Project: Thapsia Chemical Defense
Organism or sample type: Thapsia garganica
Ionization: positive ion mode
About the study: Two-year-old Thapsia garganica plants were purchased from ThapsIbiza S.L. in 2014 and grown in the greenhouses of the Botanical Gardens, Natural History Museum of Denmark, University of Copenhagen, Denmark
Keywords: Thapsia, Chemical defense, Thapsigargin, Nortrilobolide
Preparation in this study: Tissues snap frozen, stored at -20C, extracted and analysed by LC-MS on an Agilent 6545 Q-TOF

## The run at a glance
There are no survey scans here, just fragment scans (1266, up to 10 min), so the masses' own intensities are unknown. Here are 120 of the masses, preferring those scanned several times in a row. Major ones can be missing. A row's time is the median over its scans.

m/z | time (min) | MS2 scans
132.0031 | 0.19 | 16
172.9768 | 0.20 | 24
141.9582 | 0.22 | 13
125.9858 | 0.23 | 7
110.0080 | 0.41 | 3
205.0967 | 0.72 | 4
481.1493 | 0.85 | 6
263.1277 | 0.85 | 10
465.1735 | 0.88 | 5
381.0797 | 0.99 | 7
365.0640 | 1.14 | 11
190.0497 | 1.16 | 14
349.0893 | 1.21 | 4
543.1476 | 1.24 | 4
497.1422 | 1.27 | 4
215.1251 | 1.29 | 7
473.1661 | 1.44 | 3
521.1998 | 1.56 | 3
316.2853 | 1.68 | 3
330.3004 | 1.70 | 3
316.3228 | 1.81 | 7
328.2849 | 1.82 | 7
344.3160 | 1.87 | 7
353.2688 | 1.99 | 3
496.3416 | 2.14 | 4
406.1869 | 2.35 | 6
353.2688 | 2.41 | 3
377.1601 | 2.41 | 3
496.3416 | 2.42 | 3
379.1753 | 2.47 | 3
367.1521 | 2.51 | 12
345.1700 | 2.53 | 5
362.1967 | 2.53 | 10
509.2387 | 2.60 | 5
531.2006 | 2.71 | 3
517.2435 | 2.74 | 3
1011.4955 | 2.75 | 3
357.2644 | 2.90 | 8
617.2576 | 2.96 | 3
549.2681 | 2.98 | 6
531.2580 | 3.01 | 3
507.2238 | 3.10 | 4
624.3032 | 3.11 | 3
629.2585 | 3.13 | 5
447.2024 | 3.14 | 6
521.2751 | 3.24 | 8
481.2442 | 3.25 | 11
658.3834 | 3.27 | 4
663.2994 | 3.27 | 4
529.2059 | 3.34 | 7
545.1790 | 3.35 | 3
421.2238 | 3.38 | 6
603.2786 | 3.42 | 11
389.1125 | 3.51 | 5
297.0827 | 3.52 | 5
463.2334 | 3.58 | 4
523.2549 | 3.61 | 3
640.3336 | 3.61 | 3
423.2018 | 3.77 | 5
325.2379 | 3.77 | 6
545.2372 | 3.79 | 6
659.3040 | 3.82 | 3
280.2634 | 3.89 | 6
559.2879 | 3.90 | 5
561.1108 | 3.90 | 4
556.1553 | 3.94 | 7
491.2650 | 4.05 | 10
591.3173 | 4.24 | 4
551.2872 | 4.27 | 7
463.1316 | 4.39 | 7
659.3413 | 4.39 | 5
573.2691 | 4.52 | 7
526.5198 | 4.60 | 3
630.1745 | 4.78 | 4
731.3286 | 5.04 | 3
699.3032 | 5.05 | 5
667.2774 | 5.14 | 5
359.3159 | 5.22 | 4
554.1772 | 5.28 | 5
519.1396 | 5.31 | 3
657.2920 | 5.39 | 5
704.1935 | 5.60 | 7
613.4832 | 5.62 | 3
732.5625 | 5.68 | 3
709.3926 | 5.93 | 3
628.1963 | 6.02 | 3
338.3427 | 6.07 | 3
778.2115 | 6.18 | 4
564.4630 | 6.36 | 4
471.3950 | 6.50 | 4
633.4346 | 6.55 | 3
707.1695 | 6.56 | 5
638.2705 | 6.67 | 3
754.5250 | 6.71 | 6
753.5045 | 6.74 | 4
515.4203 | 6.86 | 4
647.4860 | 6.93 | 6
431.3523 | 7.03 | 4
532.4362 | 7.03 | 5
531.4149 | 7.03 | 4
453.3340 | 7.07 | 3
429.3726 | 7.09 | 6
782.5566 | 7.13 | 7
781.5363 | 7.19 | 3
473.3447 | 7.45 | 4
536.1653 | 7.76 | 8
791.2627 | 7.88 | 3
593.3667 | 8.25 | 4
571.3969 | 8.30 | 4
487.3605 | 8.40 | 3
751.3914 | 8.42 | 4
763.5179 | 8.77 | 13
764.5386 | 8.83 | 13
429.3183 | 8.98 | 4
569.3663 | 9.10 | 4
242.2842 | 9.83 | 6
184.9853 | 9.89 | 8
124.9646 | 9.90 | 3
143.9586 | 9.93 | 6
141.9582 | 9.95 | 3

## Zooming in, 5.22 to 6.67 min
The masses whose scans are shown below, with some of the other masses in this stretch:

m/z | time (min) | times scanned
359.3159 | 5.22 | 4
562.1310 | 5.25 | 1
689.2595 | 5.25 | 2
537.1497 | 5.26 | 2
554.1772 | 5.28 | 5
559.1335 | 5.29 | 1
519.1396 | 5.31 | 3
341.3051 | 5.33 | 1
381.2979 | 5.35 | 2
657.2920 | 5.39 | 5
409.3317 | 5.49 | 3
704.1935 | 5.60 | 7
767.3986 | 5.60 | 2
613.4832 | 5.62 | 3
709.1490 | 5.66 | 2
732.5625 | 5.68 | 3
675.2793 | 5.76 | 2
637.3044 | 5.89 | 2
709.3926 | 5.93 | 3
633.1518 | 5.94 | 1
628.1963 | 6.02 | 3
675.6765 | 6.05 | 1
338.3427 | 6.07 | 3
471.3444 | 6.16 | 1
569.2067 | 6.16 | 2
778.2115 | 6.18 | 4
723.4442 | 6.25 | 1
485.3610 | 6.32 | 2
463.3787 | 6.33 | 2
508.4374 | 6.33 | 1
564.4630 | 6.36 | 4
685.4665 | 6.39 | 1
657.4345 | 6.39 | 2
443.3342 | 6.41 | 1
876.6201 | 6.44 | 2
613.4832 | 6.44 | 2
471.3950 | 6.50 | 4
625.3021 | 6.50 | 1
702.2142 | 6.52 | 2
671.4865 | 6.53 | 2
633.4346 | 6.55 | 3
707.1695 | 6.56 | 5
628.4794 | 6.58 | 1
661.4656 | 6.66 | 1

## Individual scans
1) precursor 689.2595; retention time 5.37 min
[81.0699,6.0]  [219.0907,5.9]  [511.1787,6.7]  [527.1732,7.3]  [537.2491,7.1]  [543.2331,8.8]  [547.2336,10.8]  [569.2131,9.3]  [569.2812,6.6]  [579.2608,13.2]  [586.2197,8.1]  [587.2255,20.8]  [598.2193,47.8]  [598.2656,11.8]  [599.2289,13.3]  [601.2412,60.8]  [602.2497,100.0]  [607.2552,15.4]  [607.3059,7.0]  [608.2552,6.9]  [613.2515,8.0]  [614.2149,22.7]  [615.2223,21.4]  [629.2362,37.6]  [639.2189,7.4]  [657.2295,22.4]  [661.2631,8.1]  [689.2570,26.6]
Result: Ion C37H38N4NaO8+, likely [M+Na]+ of C37H38N4O8; structure open. Another ion of the same compound would help confirm this.
Peaks:
81.0699 C6H9+
219.0907 C15H11N2+
579.2608 C34H35N4O5+ (loss of C3H3NaO3)
598.2656 C36H37N3NaO4+ (loss of CHNO4)
614.2149 C36H33NNaO7+ (loss of CH5N3O)
629.2362 C35H34N4NaO6+ (loss of C2H4O2)
657.2295 C36H34N4NaO7+ (loss of CH4O)
661.2631 C36H38N4NaO7+ (loss of CO)
689.2570 C37H38N4NaO8+ (precursor)

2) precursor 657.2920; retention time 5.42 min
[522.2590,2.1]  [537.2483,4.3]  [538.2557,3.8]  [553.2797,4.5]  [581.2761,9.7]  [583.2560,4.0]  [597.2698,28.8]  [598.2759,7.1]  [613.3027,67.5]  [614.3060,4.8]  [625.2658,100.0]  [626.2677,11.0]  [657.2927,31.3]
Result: Ion formula probably C36H41N4O8+. A better scan would help confirm this.
Peaks:
581.2761 C34H37N4O5+ (loss of C2H4O3)
583.2560 C33H35N4O6+ (loss of C3H6O2)
597.2698 C34H37N4O6+ (loss of C2H4O2)
613.3027 C35H41N4O6+ (loss of CO2)
625.2658 C35H37N4O7+ (loss of CH4O)
657.2927 C36H41N4O8+ (precursor)

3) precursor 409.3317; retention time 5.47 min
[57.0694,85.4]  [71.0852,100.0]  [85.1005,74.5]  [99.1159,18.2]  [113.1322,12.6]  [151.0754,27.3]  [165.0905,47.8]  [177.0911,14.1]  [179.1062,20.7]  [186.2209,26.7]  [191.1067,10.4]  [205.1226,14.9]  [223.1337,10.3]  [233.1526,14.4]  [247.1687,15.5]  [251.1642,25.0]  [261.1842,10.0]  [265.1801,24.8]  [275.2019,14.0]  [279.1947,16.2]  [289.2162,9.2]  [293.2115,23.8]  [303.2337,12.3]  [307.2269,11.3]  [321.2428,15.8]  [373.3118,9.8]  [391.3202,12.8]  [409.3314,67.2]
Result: Ion formula probably C25H45O4+.
Peaks:
57.0694 C4H9+
71.0852 C5H11+
85.1005 C6H13+
99.1159 C7H15+
113.1322 C8H17+
151.0754 C9H11O2+
165.0905 C10H13O2+
177.0911 C11H13O2+
179.1062 C11H15O2+
191.1067 C12H15O2+
205.1226 C13H17O2+
223.1337 C13H19O3+ (loss of C12H26O)
251.1642 C15H23O3+ (loss of C10H22O)
265.1801 C16H25O3+ (loss of C9H20O)
279.1947 C17H27O3+ (loss of C8H18O)
293.2115 C18H29O3+ (loss of C7H16O)
307.2269 C19H31O3+ (loss of C6H14O)
321.2428 C20H33O3+ (loss of C5H12O)
373.3118 C25H41O2+ (loss of 2 H2O)
391.3202 C25H43O3+ (loss of H2O)
409.3314 C25H45O4+ (precursor)

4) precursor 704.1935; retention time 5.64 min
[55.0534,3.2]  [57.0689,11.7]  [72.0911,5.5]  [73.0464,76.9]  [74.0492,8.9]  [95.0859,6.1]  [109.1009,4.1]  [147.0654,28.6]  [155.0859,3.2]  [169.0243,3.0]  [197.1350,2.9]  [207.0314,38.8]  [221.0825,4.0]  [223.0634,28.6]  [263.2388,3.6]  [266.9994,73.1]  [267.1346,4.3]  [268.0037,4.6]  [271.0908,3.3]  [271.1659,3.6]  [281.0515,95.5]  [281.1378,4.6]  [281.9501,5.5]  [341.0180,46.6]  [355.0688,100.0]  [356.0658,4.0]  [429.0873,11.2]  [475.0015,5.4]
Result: Low-mass fragments fit 95.0859 C7H11+, 57.0689 C4H9+. No formula scored well. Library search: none.

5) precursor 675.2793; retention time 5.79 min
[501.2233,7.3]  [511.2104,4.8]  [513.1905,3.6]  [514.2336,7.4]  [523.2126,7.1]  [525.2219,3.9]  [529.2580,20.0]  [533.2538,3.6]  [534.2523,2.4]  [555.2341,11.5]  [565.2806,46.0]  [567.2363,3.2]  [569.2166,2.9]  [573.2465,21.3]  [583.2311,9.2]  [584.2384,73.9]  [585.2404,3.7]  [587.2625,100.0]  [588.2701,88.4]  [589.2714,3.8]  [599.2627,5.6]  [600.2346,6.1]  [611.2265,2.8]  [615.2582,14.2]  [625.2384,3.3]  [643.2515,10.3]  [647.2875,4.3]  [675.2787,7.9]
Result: Ion C37H40N4NaO7+, likely [M+Na]+ of C37H40N4O7; structure open. A better scan would help confirm this.
Peaks:
600.2346 C36H35NNaO6+ (loss of CH5N3O)
643.2515 C36H36N4NaO6+ (loss of CH4O)
675.2787 C37H40N4NaO7+ (precursor)
Candidates for C37H40N4O7 [M+Na]+, with the chance of each:
C=Cc1c(C)c2cc3nc(c(C(=O)C(=O)OC)c4[nH]c(cc5nc(cc1[nH]2)C(C)=C5CC)c(C)c4C(=O)OC)C(CCC(=O)OC)C3C 0.25
C=Cc1c(C)c2cc3nc(c4c5nc(cc6[nH]c(cc1[nH]2)c(C)c6CC)C(C)=C5C(=O)OC4(OC)C(=O)OC)C(CCC(=O)OC)C3C 0.11
something else 0.64

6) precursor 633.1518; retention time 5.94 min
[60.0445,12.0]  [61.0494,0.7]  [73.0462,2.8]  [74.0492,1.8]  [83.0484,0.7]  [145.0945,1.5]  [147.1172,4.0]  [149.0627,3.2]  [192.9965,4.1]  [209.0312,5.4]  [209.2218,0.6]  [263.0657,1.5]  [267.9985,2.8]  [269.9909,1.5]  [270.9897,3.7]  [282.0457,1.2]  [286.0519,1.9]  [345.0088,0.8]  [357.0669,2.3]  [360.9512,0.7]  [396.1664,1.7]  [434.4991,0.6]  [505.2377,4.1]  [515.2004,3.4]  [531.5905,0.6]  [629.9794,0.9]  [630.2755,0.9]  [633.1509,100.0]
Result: Low-mass fragments fit 147.1172 C11H15+, 60.0445 C2H6NO+. No formula scored well. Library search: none.

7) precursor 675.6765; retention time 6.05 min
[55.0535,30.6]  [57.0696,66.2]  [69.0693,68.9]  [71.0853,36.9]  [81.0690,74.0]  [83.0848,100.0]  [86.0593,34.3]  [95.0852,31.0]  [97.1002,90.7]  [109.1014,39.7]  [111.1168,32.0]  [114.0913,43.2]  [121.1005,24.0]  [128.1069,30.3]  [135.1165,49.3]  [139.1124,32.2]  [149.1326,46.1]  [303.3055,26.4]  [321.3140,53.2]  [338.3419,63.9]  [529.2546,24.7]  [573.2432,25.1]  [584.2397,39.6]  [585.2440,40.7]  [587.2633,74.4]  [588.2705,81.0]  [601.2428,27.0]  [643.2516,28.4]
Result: Probably FA 22:1 amide, C22H43NO, as [2M+H]+. Another ion of the same compound would help confirm this.
Peaks:
55.0535 C4H7+
57.0696 C4H9+
69.0693 C5H9+
71.0853 C5H11+
81.0690 C6H9+
83.0848 C6H11+
86.0593 C4H8NO+
95.0852 C7H11+
97.1002 C7H13+
109.1014 C8H13+
111.1168 C8H15+
114.0913 C6H12NO+
121.1005 C9H13+
128.1069 C7H14NO+
135.1165 C10H15+
139.1124 C9H15O+
149.1326 C11H17+
303.3055 C22H39+
321.3140 C22H41O+
338.3419 C22H44NO+

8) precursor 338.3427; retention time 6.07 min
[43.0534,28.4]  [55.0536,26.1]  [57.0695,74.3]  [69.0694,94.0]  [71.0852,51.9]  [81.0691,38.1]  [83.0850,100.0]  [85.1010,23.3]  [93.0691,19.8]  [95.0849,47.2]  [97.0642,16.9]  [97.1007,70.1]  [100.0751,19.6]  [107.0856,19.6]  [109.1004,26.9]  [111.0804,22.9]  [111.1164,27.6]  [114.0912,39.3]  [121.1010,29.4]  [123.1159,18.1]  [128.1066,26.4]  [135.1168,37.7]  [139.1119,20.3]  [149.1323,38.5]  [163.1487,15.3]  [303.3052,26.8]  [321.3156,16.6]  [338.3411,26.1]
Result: Elutes with scan 7, and together they fit one molecule, C22H43NO, as [2M+H]+ there and [M+H]+ here. FA 22:1 amide, C22H43NO, [M+H]+ (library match).
Peaks:
55.0536 C4H7+
57.0695 C4H9+
69.0694 C5H9+
71.0852 C5H11+
81.0691 C6H9+
83.0850 C6H11+
85.1010 C6H13+
93.0691 C7H9+
95.0849 C7H11+
97.0642 C6H9O+
97.1007 C7H13+
100.0751 C5H10NO+
107.0856 C8H11+
109.1004 C8H13+
111.0804 C7H11O+
111.1164 C8H15+
114.0912 C6H12NO+
121.1010 C9H13+
123.1159 C9H15+
128.1066 C7H14NO+
135.1168 C10H15+
139.1119 C9H15O+ (loss of C13H29N)
149.1323 C11H17+
163.1487 C12H19+
303.3052 C22H39+ (loss of H2O + NH3)
321.3156 C22H41O+ (loss of NH3)
338.3411 C22H44NO+ (precursor)

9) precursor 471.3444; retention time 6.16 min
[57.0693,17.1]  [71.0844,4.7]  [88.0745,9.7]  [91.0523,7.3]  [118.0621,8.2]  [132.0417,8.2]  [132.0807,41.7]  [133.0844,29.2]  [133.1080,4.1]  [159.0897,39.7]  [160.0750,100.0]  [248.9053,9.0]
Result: Low-mass fragments fit 132.0807 C9H10N+, 88.0745 C4H10NO+, 57.0693 C4H9+. No formula scored well. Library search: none.

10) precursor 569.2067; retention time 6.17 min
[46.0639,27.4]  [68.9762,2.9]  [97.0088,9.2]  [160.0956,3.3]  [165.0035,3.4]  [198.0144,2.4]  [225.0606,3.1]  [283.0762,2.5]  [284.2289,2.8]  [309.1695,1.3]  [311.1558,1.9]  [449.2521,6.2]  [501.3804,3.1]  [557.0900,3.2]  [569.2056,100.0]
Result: Tentatively CCC(=O)c1ccc(Cl)cc1-c1cc(=O)n(C(CCOC(C)(C)C)C(=O)Nc2ccc(C(=O)O)cc2)cc1OC (C30H33ClN2O7, [M+H]+). A better scan would help confirm this.
Peaks:
46.0639 C2H8N+
160.0956 C7H14NO3+
165.0035 C4H5O7+
198.0144 C5H9ClNO5+
283.0762 C20H11O2+
309.1695 C17H25O5+
311.1558 C21H24Cl+
569.2056 C30H34ClN2O7+ (precursor)
Candidates for C30H33ClN2O7 [M+H]+, with the chance of each:
CCC(=O)c1ccc(Cl)cc1-c1cc(=O)n(C(CCOC(C)(C)C)C(=O)Nc2ccc(C(=O)O)cc2)cc1OC 0.65
something else 0.35

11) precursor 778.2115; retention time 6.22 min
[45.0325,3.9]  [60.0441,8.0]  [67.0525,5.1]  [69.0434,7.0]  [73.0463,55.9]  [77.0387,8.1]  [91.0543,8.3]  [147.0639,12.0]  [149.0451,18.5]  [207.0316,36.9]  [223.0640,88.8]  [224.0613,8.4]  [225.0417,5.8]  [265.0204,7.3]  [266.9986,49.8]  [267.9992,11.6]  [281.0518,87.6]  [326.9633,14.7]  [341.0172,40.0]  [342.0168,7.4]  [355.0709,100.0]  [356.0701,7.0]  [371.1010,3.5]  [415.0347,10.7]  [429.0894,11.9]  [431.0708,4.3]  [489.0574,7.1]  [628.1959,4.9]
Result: Low-mass fragments fit 91.0543 C7H7+, 77.0387 C6H5+, 69.0434 C3H5N2+, 60.0441 C2H6NO+. No formula scored well. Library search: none.

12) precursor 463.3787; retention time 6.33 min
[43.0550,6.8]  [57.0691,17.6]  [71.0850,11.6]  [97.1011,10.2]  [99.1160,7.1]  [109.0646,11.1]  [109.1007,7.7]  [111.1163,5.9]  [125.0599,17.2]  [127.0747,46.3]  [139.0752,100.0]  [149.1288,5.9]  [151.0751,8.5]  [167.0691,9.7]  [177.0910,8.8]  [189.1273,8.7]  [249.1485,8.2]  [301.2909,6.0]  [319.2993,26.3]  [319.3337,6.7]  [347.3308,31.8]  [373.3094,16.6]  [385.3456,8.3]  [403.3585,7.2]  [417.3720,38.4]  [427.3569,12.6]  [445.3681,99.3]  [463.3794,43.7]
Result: Ion formula probably C29H51O4+.
Peaks:
43.0550 C3H7+
57.0691 C4H9+
71.0850 C5H11+
97.1011 C7H13+
99.1160 C7H15+
109.0646 C7H9O+
109.1007 C8H13+
111.1163 C8H15+
125.0599 C7H9O2+
127.0747 C7H11O2+
139.0752 C8H11O2+
151.0751 C9H11O2+
167.0691 C9H11O3+
177.0910 C11H13O2+
189.1273 C13H17O+
249.1485 C15H21O3+
319.2993 C22H39O+ (loss of C7H12O3)
319.3337 C23H43+ (loss of C6H8O4)
347.3308 C24H43O+ (loss of C5H8O3)
373.3094 C25H41O2+ (loss of C4H10O2)
385.3456 C27H45O+ (loss of C2H6O3)
403.3585 C27H47O2+ (loss of C2H4O2)
417.3720 C28H49O2+ (loss of CH2O2)
427.3569 C29H47O2+ (loss of 2 H2O)
445.3681 C29H49O3+ (loss of H2O)
463.3794 C29H51O4+ (precursor)

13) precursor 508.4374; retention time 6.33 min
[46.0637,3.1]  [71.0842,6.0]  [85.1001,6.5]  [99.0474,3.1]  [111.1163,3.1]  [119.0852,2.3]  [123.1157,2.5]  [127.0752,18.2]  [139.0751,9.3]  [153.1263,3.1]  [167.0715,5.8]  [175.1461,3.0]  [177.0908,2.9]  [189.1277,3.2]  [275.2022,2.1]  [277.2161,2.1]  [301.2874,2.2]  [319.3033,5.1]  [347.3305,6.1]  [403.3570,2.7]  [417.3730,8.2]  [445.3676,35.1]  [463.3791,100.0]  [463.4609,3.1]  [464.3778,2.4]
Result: Ion formula probably C31H58NO4+.
Peaks:
71.0842 C5H11+
85.1001 C6H13+
127.0752 C7H11O2+
139.0751 C8H11O2+
347.3305 C24H43O+ (loss of C7H15NO3)
417.3730 C28H49O2+ (loss of C3H9NO2)
445.3676 C29H49O3+
463.3791 C29H51O4+ (loss of C2H7N)

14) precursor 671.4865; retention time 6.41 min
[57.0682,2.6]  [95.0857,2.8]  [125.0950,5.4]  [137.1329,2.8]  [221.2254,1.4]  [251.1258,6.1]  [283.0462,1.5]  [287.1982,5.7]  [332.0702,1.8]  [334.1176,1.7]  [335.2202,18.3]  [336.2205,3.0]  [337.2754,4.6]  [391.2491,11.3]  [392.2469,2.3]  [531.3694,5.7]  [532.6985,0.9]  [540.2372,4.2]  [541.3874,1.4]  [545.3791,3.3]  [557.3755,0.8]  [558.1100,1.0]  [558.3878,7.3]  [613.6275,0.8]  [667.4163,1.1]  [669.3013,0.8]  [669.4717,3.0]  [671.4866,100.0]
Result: Ion formula probably C39H68NaO7+. A better scan would help confirm this.
Peaks:
95.0857 C7H11+
125.0950 C8H13O+
137.1329 C10H17+
221.2254 C16H29+
391.2491 C23H35O5+
531.3694 C32H51O6+
541.3874 C32H54NaO5+ (loss of C7H14O2)
557.3755 C32H54NaO6+ (loss of C7H14O)
558.3878 C32H55NaO6+•
671.4866 C39H68NaO7+ (precursor)
Candidates for C39H68O7 [M+Na]+, with the chance of each:
Uvaricin, CCCCCCCCCCC(OC(C)=O)C1CCC(C2CCC(C(O)CCCCCCCCCCCCC3=CC(C)OC3=O)O2)O1 0.11
something else 0.89

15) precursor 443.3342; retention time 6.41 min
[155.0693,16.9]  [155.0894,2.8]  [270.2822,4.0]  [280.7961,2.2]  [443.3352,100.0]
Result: Ion formula probably C23H48NaO6+. A better scan would help confirm this.
Peaks:
155.0693 C8H11O3+
443.3352 C23H48NaO6+ (precursor)
Candidates for C23H48O6 [M+Na]+, with the chance of each:
2-[2-[2-[2-(2-tridecoxyethoxy)ethoxy]ethoxy]ethoxy]ethanol, CCCCCCCCCCCCCOCCOCCOCCOCCOCCO 0.12
CC(C)CCCCCCCCCCOCCOCCOCCOCCOCCO 0.06
CC(C)CC(C)CCCC(C)CCOCCOCCOCCOCCOCCO 0.04
CC(C)CC(C)CC(C)CC(C)COCCOCCOCCOCCOCCO 0.03
CCC(CCCCCCOCCOCCOCCOCCOCCO)CC(C)C 0.03
something else 0.72

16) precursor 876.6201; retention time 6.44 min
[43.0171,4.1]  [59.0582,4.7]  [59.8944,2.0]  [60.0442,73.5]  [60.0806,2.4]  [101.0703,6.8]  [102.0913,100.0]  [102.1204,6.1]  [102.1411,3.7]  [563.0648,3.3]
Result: Low-mass fragments fit 101.0703 C4H9N2O+, 60.0442 C2H6NO+. No formula scored well. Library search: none.

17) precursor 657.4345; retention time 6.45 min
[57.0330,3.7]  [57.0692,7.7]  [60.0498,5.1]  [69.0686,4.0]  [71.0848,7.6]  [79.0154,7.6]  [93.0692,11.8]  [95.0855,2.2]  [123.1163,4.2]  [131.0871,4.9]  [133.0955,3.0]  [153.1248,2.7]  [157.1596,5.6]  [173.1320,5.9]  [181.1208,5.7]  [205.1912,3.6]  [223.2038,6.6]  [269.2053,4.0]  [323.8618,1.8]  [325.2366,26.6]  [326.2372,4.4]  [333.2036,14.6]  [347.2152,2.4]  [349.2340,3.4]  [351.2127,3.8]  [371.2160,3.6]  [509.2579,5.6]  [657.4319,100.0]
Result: Ion formula probably C39H61O8+.
Peaks:
57.0330 C3H5O+
57.0692 C4H9+
69.0686 C5H9+
71.0848 C5H11+
93.0692 C7H9+
95.0855 C7H11+
123.1163 C9H15+
173.1320 C13H17+
181.1208 C11H17O2+
223.2038 C15H27O+
325.2366 C19H33O4+
333.2036 C20H29O4+
349.2340 C21H33O4+
657.4319 C39H61O8+ (precursor)
Candidates for C39H60O8 [M+H]+, with the chance of each:
CCCCCCCCCCCCCC1=C(O)C(=O)C(CC2=C(O)C(=O)C(CCCCCCCCCCCCC)=C(O)C2=O)=C(O)C1=O 0.38
something else 0.62

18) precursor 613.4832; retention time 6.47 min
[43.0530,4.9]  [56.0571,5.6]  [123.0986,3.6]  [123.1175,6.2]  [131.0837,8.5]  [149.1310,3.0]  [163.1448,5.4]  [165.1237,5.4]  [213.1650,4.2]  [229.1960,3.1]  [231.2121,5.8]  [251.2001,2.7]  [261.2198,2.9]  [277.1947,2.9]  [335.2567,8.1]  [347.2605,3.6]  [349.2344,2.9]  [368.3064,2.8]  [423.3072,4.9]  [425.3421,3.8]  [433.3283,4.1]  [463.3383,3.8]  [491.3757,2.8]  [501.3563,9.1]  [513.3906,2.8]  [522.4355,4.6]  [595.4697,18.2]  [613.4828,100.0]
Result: Ion C39H65O5+, likely [M+H]+ of C39H64O5; structure open.
Peaks:
43.0530 C3H7+
123.1175 C9H15+
149.1310 C11H17+
229.1960 C17H25+
251.2001 C16H27O2+
261.2198 C18H29O+
277.1947 C21H25+
335.2567 C21H35O3+
349.2344 C21H33O4+
368.3064 C26H40O+•
423.3072 C25H43O5+ (loss of C14H22)
425.3421 C29H45O2+ (loss of C10H20O3)
433.3283 C27H45O4+ (loss of C12H20O)
463.3383 C28H47O5+ (loss of C11H18)
501.3563 C31H49O5+ (loss of C8H16)
513.3906 C33H53O4+ (loss of C6H12O)
595.4697 C39H63O4+ (loss of H2O)
613.4828 C39H65O5+ (precursor)

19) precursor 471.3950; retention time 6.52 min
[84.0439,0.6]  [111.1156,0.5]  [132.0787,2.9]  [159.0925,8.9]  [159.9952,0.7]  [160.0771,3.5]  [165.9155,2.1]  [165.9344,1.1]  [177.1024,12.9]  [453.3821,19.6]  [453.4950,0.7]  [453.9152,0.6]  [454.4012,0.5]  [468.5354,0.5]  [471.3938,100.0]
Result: Likely N-arachinoyl-5-hydroxytryptamide, CCCCCCCCCCCCCCCCCCCC(=O)NCCc1c[nH]c2ccc(O)cc12 or a close isomer (C30H50N2O2, [M+H]+). A better scan would help confirm this.
Peaks:
177.1024 C10H13N2O+
453.3821 C30H49N2O+ (loss of H2O)
471.3938 C30H51N2O2+ (precursor)

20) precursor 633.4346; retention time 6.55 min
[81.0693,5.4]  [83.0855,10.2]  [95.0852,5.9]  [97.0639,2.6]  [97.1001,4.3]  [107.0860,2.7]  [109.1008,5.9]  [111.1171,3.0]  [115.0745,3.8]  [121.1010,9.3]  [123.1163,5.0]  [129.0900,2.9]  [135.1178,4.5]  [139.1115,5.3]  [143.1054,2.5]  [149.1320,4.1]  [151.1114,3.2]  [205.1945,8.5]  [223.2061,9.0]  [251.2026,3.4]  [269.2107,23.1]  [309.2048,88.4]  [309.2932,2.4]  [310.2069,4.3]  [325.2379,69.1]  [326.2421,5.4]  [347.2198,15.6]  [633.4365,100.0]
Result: Ion formula probably C35H62NaO8+. Another ion of the same compound would help confirm this.
Peaks:
81.0693 C6H9+
83.0855 C6H11+
95.0852 C7H11+
97.1001 C7H13+
109.1008 C8H13+
115.0745 C6H11O2+
121.1010 C9H13+
123.1163 C9H15+
139.1115 C9H15O+
149.1320 C11H17+
205.1945 C15H25+
223.2061 C15H27O+
269.2107 C16H29O3+
325.2379 C19H33O4+
633.4365 C35H62NaO8+ (precursor)

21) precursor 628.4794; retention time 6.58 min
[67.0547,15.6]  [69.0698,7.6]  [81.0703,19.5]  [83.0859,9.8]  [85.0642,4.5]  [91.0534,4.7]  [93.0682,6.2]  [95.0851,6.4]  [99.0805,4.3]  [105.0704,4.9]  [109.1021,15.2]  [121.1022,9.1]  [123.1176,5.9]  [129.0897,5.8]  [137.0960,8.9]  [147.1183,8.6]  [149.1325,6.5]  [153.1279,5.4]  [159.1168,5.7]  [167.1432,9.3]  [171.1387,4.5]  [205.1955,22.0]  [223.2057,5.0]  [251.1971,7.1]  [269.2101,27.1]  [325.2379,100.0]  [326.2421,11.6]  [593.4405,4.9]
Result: Ion formula probably C35H66NO8+. A better scan would help confirm this.
Peaks:
67.0547 C5H7+
69.0698 C5H9+
81.0703 C6H9+
83.0859 C6H11+
85.0642 C5H9O+
91.0534 C7H7+
95.0851 C7H11+
99.0805 C6H11O+
105.0704 C8H9+
123.1176 C9H15+
129.0897 C7H13O2+
137.0960 C9H13O+
149.1325 C11H17+
153.1279 C10H17O+
159.1168 C12H15+
167.1432 C11H19O+
171.1387 C10H19O2+
205.1955 C15H25+
223.2057 C15H27O+
269.2101 C16H29O3+
325.2379 C19H33O4+
593.4405 C35H61O7+ (loss of H2O + NH3)

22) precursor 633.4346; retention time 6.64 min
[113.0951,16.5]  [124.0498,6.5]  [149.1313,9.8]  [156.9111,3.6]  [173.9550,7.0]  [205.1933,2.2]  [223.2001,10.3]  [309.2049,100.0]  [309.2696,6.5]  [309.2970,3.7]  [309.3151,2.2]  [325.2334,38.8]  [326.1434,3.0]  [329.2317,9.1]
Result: Ion formula probably C35H62NaO8+. Another ion of the same compound would help confirm this.
Peaks:
113.0951 C7H13O+
149.1313 C11H17+
325.2334 C17H34NaO4+
329.2317 C18H33O5+

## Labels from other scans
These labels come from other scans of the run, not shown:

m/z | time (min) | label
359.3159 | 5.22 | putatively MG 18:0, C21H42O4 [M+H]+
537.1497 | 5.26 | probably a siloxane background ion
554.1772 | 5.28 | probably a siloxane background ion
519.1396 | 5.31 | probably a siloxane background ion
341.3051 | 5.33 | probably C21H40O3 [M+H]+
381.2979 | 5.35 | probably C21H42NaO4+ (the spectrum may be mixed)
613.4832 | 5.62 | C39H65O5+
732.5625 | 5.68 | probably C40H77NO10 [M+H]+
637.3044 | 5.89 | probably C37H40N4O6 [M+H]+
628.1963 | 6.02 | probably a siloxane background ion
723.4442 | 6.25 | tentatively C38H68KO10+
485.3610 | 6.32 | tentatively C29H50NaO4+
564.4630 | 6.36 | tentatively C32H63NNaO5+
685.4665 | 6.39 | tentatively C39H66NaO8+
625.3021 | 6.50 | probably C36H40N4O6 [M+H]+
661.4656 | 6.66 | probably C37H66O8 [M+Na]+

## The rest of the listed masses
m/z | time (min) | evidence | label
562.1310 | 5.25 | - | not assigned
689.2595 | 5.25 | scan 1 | probably C37H38N4O8 [M+Na]+
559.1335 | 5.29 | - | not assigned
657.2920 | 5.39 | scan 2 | tentatively C36H41N4O8+
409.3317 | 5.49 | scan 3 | tentatively C25H45O4+
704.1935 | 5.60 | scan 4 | not assigned
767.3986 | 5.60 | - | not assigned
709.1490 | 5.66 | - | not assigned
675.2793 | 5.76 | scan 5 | probably C37H40N4O7 [M+Na]+
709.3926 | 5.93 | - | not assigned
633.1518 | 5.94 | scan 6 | not assigned
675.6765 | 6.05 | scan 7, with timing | probably [2M+H]+ of the molecule that gives 338.3427 (putatively FA 22:1 amide), usually a lab contaminant
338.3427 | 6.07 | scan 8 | putatively FA 22:1 amide, C22H43NO [M+H]+, usually a lab contaminant
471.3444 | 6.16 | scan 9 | not assigned
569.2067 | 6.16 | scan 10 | tentatively CCC(=O)c1ccc(Cl)cc1-c1cc(=O)n(C(CCOC(C)(C)C)C(=O)Nc2ccc(C(=O)O)cc2)cc1OC, C30H33ClN2O7 [M+H]+
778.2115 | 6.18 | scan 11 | not assigned
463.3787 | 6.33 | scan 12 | tentatively C29H51O4+
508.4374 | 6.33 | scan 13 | tentatively C31H58NO4+
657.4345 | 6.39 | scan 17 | tentatively C39H61O8+
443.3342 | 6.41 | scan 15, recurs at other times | tentatively C23H48NaO6+ (perhaps background, or a peak's tail)
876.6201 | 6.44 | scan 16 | not assigned
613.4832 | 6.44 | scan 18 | probably C39H64O5 [M+H]+
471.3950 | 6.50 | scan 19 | likely N-arachinoyl-5-hydroxytryptamide or an isomer, C30H50N2O2 [M+H]+
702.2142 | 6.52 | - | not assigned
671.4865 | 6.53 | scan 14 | tentatively C39H68NaO7+
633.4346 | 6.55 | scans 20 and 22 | tentatively C35H62NaO8+
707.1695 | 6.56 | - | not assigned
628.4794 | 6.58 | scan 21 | tentatively C35H66NO8+

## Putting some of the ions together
- At 6.07 min, 2 masses probably come from one molecule, putatively FA 22:1 amide (C22H43NO), usually a lab contaminant: 338.3427 [M+H]+ and 675.6765 [2M+H]+.